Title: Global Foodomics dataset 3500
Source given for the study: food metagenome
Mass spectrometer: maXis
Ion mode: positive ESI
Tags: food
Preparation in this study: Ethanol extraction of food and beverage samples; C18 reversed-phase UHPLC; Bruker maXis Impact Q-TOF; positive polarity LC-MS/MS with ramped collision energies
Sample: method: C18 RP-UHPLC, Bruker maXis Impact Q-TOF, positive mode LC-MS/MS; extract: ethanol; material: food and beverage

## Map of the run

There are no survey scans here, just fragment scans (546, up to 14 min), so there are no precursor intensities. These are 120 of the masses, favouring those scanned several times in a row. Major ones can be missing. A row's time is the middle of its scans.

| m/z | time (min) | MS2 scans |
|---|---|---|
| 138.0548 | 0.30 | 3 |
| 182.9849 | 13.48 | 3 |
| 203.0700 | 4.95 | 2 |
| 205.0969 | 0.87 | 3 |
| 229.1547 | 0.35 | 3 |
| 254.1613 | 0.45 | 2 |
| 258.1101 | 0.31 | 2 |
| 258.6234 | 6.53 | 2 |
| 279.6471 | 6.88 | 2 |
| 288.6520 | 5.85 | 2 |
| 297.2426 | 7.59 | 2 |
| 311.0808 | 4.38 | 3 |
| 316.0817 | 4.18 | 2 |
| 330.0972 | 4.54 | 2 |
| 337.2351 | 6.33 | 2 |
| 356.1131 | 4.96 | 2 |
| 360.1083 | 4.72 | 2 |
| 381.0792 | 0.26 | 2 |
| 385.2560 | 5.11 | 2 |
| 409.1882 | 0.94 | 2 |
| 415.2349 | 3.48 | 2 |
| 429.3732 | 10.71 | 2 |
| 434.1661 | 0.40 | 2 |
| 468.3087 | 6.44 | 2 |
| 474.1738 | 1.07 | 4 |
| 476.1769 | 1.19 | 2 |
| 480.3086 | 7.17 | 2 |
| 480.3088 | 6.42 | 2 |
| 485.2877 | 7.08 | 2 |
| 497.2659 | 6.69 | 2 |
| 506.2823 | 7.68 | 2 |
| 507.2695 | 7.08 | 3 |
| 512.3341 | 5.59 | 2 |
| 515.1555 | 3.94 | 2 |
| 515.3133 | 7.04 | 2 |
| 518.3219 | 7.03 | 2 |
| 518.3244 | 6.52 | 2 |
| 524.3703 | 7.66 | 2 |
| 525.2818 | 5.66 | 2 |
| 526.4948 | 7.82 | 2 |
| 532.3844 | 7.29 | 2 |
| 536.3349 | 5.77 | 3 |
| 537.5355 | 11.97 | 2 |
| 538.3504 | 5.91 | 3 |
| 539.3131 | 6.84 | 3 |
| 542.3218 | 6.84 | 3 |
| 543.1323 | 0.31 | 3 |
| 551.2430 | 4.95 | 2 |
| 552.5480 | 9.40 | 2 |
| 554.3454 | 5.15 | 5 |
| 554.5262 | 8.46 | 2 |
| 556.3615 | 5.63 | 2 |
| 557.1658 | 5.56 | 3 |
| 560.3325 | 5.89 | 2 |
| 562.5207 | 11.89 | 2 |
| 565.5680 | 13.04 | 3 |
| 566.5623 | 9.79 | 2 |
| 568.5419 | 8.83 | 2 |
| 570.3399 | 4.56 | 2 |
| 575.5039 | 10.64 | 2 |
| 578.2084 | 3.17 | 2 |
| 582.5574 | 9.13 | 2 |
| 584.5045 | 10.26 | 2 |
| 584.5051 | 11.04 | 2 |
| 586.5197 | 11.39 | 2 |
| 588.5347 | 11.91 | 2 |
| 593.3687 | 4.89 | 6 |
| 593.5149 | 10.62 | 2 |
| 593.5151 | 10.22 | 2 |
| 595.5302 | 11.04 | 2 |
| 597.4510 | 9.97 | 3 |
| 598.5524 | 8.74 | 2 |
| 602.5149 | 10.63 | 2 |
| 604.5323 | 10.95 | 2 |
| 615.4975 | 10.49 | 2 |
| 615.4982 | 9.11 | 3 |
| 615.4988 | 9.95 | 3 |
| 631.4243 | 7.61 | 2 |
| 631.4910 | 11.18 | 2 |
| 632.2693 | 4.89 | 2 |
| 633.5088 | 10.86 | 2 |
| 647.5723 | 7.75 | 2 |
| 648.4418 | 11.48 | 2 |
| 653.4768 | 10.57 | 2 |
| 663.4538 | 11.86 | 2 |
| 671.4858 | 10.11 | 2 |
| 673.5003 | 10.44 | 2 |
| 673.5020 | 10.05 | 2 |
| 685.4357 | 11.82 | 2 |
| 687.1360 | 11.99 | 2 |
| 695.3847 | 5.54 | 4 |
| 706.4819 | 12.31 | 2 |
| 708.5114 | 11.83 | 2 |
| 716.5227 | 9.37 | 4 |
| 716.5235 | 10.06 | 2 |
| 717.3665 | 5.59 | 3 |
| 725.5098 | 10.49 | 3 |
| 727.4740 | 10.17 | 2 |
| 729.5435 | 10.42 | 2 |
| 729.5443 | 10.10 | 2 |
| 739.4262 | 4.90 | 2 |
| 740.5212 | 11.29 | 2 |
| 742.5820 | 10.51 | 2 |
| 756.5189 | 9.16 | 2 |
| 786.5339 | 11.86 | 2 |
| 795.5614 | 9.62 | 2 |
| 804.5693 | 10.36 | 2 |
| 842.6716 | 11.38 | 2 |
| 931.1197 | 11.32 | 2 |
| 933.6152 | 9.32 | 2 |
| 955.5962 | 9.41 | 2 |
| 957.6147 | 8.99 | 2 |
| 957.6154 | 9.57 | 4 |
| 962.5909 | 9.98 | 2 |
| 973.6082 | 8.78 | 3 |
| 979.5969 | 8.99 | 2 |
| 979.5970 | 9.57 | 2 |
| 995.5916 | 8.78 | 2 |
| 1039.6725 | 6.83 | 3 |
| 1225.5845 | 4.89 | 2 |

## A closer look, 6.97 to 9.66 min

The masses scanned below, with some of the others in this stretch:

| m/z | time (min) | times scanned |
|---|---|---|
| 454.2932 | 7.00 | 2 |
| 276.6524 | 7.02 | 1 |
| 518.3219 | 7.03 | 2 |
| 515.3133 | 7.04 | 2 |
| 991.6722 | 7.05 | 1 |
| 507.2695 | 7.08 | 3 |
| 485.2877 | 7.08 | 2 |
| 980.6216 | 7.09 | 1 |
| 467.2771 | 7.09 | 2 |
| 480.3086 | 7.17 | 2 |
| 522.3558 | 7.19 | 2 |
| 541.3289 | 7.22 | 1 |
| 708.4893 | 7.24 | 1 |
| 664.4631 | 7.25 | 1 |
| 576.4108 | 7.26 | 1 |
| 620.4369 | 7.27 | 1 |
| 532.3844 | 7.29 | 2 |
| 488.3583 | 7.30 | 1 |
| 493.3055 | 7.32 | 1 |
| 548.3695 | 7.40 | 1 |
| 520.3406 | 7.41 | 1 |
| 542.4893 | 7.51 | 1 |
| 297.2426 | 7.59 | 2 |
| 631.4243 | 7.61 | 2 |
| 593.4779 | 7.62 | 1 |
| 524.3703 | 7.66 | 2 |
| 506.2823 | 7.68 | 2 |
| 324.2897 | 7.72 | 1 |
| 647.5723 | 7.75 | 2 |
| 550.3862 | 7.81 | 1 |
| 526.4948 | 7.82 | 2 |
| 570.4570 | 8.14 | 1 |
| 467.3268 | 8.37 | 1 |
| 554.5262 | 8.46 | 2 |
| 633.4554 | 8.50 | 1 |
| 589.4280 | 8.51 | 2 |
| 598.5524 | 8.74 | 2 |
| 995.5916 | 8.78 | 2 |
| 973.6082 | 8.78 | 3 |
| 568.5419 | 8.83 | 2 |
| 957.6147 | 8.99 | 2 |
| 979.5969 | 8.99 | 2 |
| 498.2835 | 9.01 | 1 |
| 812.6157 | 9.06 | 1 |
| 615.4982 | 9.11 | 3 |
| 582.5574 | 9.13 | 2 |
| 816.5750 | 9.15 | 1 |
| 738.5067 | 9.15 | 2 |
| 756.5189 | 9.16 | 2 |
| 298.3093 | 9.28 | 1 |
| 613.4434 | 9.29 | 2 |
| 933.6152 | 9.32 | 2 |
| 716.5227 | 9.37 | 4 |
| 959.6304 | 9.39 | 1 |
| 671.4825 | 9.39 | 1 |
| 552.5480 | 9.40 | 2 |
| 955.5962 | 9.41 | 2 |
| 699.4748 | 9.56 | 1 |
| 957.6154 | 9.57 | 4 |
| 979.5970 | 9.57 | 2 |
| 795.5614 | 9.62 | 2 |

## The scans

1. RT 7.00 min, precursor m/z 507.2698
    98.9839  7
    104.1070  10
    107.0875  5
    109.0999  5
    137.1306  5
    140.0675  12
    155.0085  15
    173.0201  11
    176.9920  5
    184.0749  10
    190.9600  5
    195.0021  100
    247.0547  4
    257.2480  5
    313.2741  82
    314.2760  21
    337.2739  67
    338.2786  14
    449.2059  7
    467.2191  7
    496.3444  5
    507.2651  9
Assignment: Probably LPG 16:0, C22H45O9P, as [M+Na]+.
Peak assignments: 507.2651 precursor; 337.2739 C21H37O3+; 313.2741 C19H37O3+; 257.2480 C16H33O2+; 195.0021 C3H9NaO6P+; 176.9920 C3H7NaO5P+

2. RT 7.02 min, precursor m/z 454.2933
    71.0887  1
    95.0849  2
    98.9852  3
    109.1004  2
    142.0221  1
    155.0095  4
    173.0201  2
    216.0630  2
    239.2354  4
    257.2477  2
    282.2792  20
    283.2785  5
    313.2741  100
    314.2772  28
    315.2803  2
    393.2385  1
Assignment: lysophosphatidylethanolamine; LPE 16:0; C21H44NO7P; [M+H]+.
Peak assignments: 313.2741 C19H37O3+; 282.2792 C18H36NO+

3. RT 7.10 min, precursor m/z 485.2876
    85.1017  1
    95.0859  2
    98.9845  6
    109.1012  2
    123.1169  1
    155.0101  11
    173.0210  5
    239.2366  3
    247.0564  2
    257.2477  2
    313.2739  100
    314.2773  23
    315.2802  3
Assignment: Appears at about the same time as scan 1, and together they fit one molecule, C22H45O9P, as [M+Na]+ there and [M+H]+ here. [M+H]+ of LPG 16:0, C22H45O9P; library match, given at the level the spectrum supports.
Peak assignments: 313.2739 C19H37O3+; 257.2477 C16H33O2+; 239.2366 C16H31O+; 173.0210 C3H10O6P+; 155.0101 C3H8O5P+; 109.1012 C8H13+

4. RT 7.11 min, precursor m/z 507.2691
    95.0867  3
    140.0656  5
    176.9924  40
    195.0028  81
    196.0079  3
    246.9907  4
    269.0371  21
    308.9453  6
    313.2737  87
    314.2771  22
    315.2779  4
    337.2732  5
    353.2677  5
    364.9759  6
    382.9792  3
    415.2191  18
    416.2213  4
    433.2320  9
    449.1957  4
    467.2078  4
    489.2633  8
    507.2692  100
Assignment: Probably LPG 16:0, C22H45O9P, as [M+Na]+.
Peak assignments: 507.2692 precursor; 433.2320 C19H39NaO7P+ loss of C3H6O2; 353.2677 C21H37O4+; 337.2732 C21H37O3+; 313.2737 C19H37O3+; 195.0028 C3H9NaO6P+; 176.9924 C3H7NaO5P+

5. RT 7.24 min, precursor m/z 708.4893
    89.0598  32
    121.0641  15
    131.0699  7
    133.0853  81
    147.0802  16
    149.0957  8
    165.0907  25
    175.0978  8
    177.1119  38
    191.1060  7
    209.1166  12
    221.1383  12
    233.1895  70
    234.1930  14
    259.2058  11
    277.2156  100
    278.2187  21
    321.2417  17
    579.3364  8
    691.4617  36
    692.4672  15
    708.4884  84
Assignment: C36H70NO12+; most likely C36H66O12 as [M+NH4]+. No structure assigned.
Structure candidates for C36H66O12 [M+NH4]+, most likely first: Octoxynol-11, CC(C)(C)CC(C)(C)c1ccc(OCCOCCOCCOCCOCCOCCOCCOCCOCCOCCOCCO)cc1: 44%; CCCCCCCCc1ccc(OCCOCCOCCOCCOCCOCCOCCOCCOCCOCCOCCO)cc1: 20%; something else: 36%
Peak assignments: 708.4884 precursor; 691.4617 C36H67O12+ loss of NH3; 579.3364 C28H51O12+; 321.2417 C20H33O3+; 277.2156 C18H29O2+; 259.2058 C18H27O+; 233.1895 C16H25O+; 221.1383 C10H21O5+; 209.1166 C12H17O3+; 191.1060 C12H15O2+; 177.1119 C8H17O4+; 165.0907 C10H13O2+; 149.0957 C10H13O+; 147.0802 C10H11O+; 133.0853 C6H13O3+; 131.0699 C6H11O3+; 121.0641 C8H9O+; 89.0598 C4H9O2+

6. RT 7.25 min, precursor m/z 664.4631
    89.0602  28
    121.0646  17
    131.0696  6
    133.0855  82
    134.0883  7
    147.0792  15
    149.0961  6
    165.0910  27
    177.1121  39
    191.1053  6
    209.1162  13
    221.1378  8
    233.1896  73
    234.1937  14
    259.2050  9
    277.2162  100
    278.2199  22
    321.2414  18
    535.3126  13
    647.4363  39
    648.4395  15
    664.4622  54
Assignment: C34H66NO11+; most likely C34H62O11 as [M+NH4]+. No structure assigned.
Structure candidates for C34H62O11 [M+NH4]+, most likely first: Oxtoxynol-10, CC(C)(C)CC(C)(C)c1ccc(OCCOCCOCCOCCOCCOCCOCCOCCOCCOCCO)cc1: 47%; CCCCCCCCc1ccc(OCCOCCOCCOCCOCCOCCOCCOCCOCCOCCO)cc1: 9%; CCCCCC(C)(C)c1ccc(OCCOCCOCCOCCOCCOCCOCCOCCOCCOCCO)cc1: 3%; something else: 41%
Peak assignments: 664.4622 precursor; 647.4363 C34H63O11+ loss of NH3; 535.3126 C26H47O11+; 321.2414 C20H33O3+; 277.2162 C18H29O2+; 259.2050 C18H27O+; 233.1896 C16H25O+; 221.1378 C10H21O5+; 209.1162 C12H17O3+; 177.1121 C8H17O4+; 165.0910 C10H13O2+; 149.0961 C10H13O+; 133.0855 C6H13O3+; 131.0696 C6H11O3+; 121.0646 C8H9O+; 89.0602 C4H9O2+

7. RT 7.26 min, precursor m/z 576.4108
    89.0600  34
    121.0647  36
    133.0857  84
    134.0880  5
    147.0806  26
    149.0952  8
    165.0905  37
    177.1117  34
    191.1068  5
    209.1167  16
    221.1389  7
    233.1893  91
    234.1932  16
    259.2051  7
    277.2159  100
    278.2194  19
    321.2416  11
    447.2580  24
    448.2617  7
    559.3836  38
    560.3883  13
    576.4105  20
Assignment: C30H58NO9+; most likely C30H54O9 as [M+NH4]+. No structure assigned.
Structure candidates for C30H54O9 [M+NH4]+, most likely first: Anapoe-X-114, CC(C)(C)CC(C)(C)c1ccc(OCCOCCOCCOCCOCCOCCOCCOCCO)cc1: 49%; something else: 51%
Peak assignments: 576.4105 precursor; 559.3836 C30H55O9+ loss of NH3; 447.2580 C22H39O9+; 277.2159 C18H29O2+; 259.2051 C18H27O+; 233.1893 C16H25O+; 221.1389 C10H21O5+; 209.1167 C12H17O3+; 191.1068 C12H15O2+; 177.1117 C8H17O4+; 165.0905 C10H13O2+; 149.0952 C10H13O+; 147.0806 C10H11O+; 133.0857 C6H13O3+; 121.0647 C8H9O+; 89.0600 C4H9O2+

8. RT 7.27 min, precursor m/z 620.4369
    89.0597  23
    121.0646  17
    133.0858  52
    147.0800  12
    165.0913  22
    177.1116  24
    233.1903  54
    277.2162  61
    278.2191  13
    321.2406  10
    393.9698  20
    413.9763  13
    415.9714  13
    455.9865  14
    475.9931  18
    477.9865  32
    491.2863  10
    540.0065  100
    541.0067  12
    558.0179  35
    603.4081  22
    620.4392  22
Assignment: The ion is C32H62NO10+.
Peak assignments: 620.4392 precursor; 603.4081 C32H59O10+ loss of NH3; 491.2863 C24H43O10+; 277.2162 C18H29O2+; 233.1903 C16H25O+; 177.1116 C8H17O4+; 165.0913 C10H13O2+; 147.0800 C10H11O+; 133.0858 C6H13O3+; 121.0646 C8H9O+; 89.0597 C4H9O2+

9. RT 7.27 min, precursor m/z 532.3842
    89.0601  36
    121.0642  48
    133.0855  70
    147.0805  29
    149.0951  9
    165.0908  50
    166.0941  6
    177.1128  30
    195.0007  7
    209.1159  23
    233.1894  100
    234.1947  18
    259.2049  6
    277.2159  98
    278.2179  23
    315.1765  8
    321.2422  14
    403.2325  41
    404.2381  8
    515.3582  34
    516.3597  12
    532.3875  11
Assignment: [M+NH4]+ of C28H50O8, probably CC(C)(C)CC(C)(C)c1ccc(OCCOCCOCCOCCOCCOCCOCCO)cc1.
Structure candidates for C28H50O8 [M+NH4]+, most likely first: CC(C)(C)CC(C)(C)c1ccc(OCCOCCOCCOCCOCCOCCOCCO)cc1: 76%; something else: 24%
Peak assignments: 532.3875 precursor; 515.3582 C28H51O8+ loss of NH3; 403.2325 C20H35O8+ (piece *c1ccc(OCCOCCOCCOCCOCCOCCOCCO)cc1); 277.2159 C18H29O2+ (piece *CCOCCOc1ccc(C(C)(C)CC(C)(C)C)cc1); 259.2049 C18H27O+; 233.1894 C16H25O+ (piece *CCOc1ccc(C(C)(C)CC(C)(C)C)cc1); 165.0908 C10H13O2+; 149.0951 C10H13O+; 147.0805 C10H11O+; 121.0642 C8H9O+

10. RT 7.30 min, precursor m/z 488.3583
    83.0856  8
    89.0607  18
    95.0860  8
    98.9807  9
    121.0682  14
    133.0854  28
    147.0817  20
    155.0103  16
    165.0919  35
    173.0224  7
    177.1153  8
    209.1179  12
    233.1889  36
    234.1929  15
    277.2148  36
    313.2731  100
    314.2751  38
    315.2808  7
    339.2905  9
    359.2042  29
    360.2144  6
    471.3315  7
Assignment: Tentatively CC(C)(C)CC(C)(C)c1ccc(OCCOCCOCCOCCOCCOCCO)cc1 (C26H46O7, [M+NH4]+).
Structure candidates for C26H46O7 [M+NH4]+, most likely first: CC(C)(C)CC(C)(C)c1ccc(OCCOCCOCCOCCOCCOCCO)cc1: 51%; CCCCCCCCc1ccc(OCCOCCOCCOCCOCCOCCO)cc1: 12%; something else: 37%
Peak assignments: 471.3315 C26H47O7+ loss of NH3; 313.2731 C19H37O3+; 233.1889 C16H25O+; 209.1179 C12H17O3+; 165.0919 C10H13O2+; 95.0860 C7H11+; 83.0856 C6H11+

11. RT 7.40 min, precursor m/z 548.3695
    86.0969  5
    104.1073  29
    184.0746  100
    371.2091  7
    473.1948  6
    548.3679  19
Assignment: Fragments are those of a lysophosphatidylcholine. Mass fits LPC 20:2, C28H54NO7P, as [M+H]+.
Peak assignments: 548.3679 precursor; 104.1073 C5H14NO+; 86.0969 C5H12N+

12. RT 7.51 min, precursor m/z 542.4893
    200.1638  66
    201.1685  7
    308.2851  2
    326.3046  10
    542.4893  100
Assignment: Best ion formula, uncertain: C31H64N3O4+.
Peak assignments: 542.4893 precursor; 326.3046 C20H40NO2+; 200.1638 C11H22NO2+

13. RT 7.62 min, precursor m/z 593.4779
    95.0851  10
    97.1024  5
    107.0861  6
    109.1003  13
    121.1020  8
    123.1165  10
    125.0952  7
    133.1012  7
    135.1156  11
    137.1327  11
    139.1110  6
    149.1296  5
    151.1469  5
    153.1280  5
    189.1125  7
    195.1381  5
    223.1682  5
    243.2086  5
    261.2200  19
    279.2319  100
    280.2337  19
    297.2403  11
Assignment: The ion is C36H65O6+. Likely class: Fatty Acyls.
Peak assignments: 279.2319 C18H31O2+; 223.1682 C14H23O2+; 195.1381 C12H19O2+; 189.1125 C9H17O4+; 153.1280 C10H17O+; 139.1110 C9H15O+; 137.1327 C10H17+; 133.1012 C10H13+; 125.0952 C8H13O+; 123.1165 C9H15+; 121.1020 C9H13+; 109.1003 C8H13+; 107.0861 C8H11+; 95.0851 C7H11+

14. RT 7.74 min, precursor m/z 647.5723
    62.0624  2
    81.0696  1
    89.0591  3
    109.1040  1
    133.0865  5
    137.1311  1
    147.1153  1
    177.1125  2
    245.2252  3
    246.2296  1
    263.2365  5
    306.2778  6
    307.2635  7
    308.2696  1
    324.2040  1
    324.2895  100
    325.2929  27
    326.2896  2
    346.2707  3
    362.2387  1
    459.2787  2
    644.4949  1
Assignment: Best ion formula, uncertain: C40H75N2O4+.
Peak assignments: 324.2895 C20H38NO2+; 307.2635 C20H35O2+; 263.2365 C18H31O+

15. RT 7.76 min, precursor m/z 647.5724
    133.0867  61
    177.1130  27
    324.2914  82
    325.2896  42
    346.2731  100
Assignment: Best ion formula, uncertain: C40H75N2O4+.
Peak assignments: 346.2731 C22H36NO2+; 325.2896 C24H37+

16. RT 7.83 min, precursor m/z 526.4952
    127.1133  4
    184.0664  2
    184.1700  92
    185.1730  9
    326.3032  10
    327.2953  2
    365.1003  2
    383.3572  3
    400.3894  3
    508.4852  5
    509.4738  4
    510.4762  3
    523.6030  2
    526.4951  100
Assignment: Formula candidates: C31H64N3O3+, score 0.16. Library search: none.

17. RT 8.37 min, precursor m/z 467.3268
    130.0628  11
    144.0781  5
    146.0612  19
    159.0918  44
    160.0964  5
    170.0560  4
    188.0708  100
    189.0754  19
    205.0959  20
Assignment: [M+H]+ of FA 18:2 amide of tryptophan, C29H42N2O3; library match, given at the level the spectrum supports.
Peak assignments: 188.0708 C11H10NO2+; 159.0918 C10H11N2+

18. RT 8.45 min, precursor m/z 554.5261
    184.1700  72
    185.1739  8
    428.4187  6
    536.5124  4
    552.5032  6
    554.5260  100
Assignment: Formula candidates: C33H68N3O3+, score 0.17. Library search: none.

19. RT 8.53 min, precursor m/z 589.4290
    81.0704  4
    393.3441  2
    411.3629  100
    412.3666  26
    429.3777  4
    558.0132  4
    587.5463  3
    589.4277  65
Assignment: Best ion formula, uncertain: C30H62NaO9+. Another ion of the same compound would help confirm this.

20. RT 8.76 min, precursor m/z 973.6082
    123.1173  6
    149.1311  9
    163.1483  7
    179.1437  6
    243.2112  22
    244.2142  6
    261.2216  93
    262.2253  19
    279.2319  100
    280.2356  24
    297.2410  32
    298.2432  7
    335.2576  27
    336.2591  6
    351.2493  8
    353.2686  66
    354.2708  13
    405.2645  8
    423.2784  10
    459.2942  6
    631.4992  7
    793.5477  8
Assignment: Fragments with one fitting formula: 163.1483 C12H19+, 123.1173 C9H15+. No formula scored well. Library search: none.

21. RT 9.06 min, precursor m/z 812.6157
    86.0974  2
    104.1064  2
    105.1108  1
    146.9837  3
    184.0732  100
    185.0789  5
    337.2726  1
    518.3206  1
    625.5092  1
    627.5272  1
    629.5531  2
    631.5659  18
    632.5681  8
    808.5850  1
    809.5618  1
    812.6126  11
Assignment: C46H87NO8P+; most likely C46H86NO8P as [M+H]+. No structure assigned.
Peak assignments: 631.5659 C41H75O4+; 184.0732 C5H15NO4P+

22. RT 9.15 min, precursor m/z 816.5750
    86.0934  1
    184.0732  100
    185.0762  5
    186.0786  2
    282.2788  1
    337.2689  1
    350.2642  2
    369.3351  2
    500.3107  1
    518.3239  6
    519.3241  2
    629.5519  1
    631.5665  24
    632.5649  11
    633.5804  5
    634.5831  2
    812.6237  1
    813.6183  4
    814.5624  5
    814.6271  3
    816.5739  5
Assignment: C44H83NO10P+; most likely C44H82NO10P as [M+H]+. No structure assigned.
Peak assignments: 816.5739 precursor; 633.5804 C41H77O4+; 631.5665 C41H75O4+; 518.3239 C26H49NO7P+; 184.0732 C5H15NO4P+

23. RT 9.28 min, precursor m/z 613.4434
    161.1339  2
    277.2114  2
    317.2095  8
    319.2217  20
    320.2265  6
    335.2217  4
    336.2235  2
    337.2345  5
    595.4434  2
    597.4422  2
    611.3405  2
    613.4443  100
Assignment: Best ion formula, uncertain: C36H62NaO6+. This scan alone may not settle the call.

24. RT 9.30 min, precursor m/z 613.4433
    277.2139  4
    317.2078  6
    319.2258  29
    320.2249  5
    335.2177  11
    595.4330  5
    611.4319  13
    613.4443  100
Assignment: C36H62NaO6+; most likely C36H62O6 as [M+Na]+. No structure assigned. This scan alone may not settle the call.
Peak assignments: 613.4443 precursor; 595.4330 C36H60NaO5+ loss of H2O; 319.2258 C20H31O3+; 317.2078 C18H30NaO3+; 277.2139 C16H30NaO2+

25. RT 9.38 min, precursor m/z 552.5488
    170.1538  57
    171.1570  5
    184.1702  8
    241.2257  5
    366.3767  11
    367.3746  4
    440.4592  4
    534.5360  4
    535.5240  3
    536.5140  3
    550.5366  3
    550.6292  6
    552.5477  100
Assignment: C34H70N3O2+; most likely C34H69N3O2 as [M+H]+. No structure assigned.
Structure candidates for C34H69N3O2 [M+H]+, most likely first: CCCCCCCCCCCCCCCCCCCC(=O)NCCCCNCCCNC(=O)CCCCCC (in silico): 12%; something else: 88%
Peak assignments: 552.5477 precursor; 536.5140 C33H66N3O2+ loss of CH4; 534.5360 C34H68N3O+ loss of H2O; 184.1702 C11H22NO+; 170.1538 C10H20NO+

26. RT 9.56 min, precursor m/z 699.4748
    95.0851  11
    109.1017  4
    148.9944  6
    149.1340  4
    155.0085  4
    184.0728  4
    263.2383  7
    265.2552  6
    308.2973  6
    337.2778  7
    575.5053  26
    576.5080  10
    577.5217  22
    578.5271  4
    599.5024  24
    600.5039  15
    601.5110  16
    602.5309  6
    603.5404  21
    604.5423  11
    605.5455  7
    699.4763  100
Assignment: Fragments with one fitting formula: 109.1017 C8H13+, 95.0851 C7H11+. No formula scored well. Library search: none.

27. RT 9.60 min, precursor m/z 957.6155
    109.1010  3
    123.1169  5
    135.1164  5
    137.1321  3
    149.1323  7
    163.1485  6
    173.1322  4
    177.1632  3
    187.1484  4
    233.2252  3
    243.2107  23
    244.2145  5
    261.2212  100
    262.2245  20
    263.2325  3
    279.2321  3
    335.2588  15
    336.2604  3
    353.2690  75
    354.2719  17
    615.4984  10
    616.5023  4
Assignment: Fragments with one fitting formula: 163.1485 C12H19+, 149.1323 C11H17+, 135.1164 C10H15+. No formula scored well. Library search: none.

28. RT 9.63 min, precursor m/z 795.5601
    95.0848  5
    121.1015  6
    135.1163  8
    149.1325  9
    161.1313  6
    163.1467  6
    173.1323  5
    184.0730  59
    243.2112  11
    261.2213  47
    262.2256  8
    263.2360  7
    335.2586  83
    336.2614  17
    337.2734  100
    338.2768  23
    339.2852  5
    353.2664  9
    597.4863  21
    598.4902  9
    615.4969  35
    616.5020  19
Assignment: Mass differences fit C6H12O6 to 615.4969. Fragments with one fitting formula: 173.1323 C13H17+, 149.1325 C11H17+, 135.1163 C10H15+, 121.1015 C9H13+. No formula scored well. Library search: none.

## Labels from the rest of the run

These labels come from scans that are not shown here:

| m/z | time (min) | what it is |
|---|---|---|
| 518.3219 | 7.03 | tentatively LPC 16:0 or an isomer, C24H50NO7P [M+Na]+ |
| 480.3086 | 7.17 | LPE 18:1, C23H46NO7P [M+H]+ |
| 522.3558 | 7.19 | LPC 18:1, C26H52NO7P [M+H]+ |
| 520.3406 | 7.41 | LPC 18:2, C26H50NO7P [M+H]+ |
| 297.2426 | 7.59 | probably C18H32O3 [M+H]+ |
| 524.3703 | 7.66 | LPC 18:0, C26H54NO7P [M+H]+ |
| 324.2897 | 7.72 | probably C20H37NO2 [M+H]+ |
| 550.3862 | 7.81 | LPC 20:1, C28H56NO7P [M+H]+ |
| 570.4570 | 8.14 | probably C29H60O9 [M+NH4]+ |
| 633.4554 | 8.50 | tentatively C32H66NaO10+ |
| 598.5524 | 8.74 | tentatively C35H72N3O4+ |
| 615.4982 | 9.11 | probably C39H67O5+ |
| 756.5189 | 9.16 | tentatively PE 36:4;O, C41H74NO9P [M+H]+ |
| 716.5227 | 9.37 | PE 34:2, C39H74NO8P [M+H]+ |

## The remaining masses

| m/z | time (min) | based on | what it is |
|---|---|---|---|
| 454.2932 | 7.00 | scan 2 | LPE 16:0, C21H44NO7P [M+H]+ |
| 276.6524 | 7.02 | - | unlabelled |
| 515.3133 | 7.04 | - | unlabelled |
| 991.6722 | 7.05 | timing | probably [2M+H]+ of the molecule that gives 518.3219 (tentatively LPC 16:0 or an isomer) |
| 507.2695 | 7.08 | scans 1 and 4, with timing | probably [M+Na]+ of the molecule that gives 485.2877 (putatively LPG 16:0) |
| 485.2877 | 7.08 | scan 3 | putatively LPG 16:0, C22H45O9P [M+H]+ |
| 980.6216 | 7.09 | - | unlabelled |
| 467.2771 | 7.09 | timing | probably [M+H-H2O]+ of the molecule that gives 485.2877 (putatively LPG 16:0) |
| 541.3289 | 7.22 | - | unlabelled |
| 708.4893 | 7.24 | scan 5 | probably C36H66O12 [M+NH4]+, in a PEG-type series, so probably a contaminant |
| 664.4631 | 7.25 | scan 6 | probably C34H62O11 [M+NH4]+, in a PEG-type series, so probably a contaminant |
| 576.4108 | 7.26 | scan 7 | probably C30H54O9 [M+NH4]+, in a PEG-type series, so probably a contaminant |
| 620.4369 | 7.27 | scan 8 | C32H62NO10+, in a PEG-type series, so probably a contaminant |
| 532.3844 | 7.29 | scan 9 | likely CC(C)(C)CC(C)(C)c1ccc(OCCOCCOCCOCCOCCOCCOCCO)cc1, C28H50O8 [M+NH4]+, usually a lab contaminant |
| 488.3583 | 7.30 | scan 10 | tentatively CC(C)(C)CC(C)(C)c1ccc(OCCOCCOCCOCCOCCOCCO)cc1, C26H46O7 [M+NH4]+, usually a lab contaminant |
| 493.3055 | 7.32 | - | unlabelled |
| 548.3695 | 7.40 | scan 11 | LPC 20:2, C28H54NO7P [M+H]+ |
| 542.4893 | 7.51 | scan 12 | tentatively C31H64N3O4+ |
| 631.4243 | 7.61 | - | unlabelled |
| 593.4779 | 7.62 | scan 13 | C36H65O6+ |
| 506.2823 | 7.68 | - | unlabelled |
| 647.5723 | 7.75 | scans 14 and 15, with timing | probably [2M+H]+ of the molecule that gives 324.2897 (C20H37NO2) |
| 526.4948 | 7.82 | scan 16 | unlabelled |
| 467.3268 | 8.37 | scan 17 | putatively FA 18:2 amide of tryptophan, C29H42N2O3 [M+H]+ |
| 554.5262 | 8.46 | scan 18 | unlabelled |
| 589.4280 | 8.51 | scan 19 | tentatively C30H62NaO9+ |
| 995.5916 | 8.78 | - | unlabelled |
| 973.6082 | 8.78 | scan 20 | unlabelled |
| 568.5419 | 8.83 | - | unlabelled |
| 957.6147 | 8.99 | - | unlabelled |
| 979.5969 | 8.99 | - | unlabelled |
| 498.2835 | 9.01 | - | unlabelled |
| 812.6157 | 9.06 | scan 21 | probably C46H86NO8P [M+H]+ |
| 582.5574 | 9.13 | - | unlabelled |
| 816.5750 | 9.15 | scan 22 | probably C44H82NO10P [M+H]+ |
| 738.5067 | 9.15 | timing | probably [M+H-H2O]+ of the molecule that gives 756.5189 (tentatively PE 36:4;O) |
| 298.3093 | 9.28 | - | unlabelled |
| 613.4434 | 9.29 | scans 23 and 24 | probably C36H62O6 [M+Na]+ |
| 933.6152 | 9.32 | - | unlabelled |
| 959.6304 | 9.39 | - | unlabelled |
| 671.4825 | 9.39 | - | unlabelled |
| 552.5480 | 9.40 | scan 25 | probably C34H69N3O2 [M+H]+ |
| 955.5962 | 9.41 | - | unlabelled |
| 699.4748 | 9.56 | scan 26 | unlabelled |
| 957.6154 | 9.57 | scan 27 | unlabelled |
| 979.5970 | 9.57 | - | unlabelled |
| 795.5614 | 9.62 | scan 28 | unlabelled |

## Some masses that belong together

- At 7.03 min, 2 masses probably come from one molecule, tentatively LPC 16:0 or an isomer (C24H50NO7P): 518.3219 [M+Na]+ and 991.6722 [2M+H]+.
- At 7.08 min, 3 masses probably come from one molecule, putatively LPG 16:0 (C22H45O9P): 485.2877 [M+H]+, 507.2695 [M+Na]+ and 467.2771 [M+H-H2O]+.
- At 7.72 min, 2 masses probably come from one molecule, C20H37NO2: 324.2897 [M+H]+ and 647.5723 [2M+H]+.
- At 9.16 min, 2 masses probably come from one molecule, tentatively PE 36:4;O (C41H74NO9P): 756.5189 [M+H]+ and 738.5067 [M+H-H2O]+.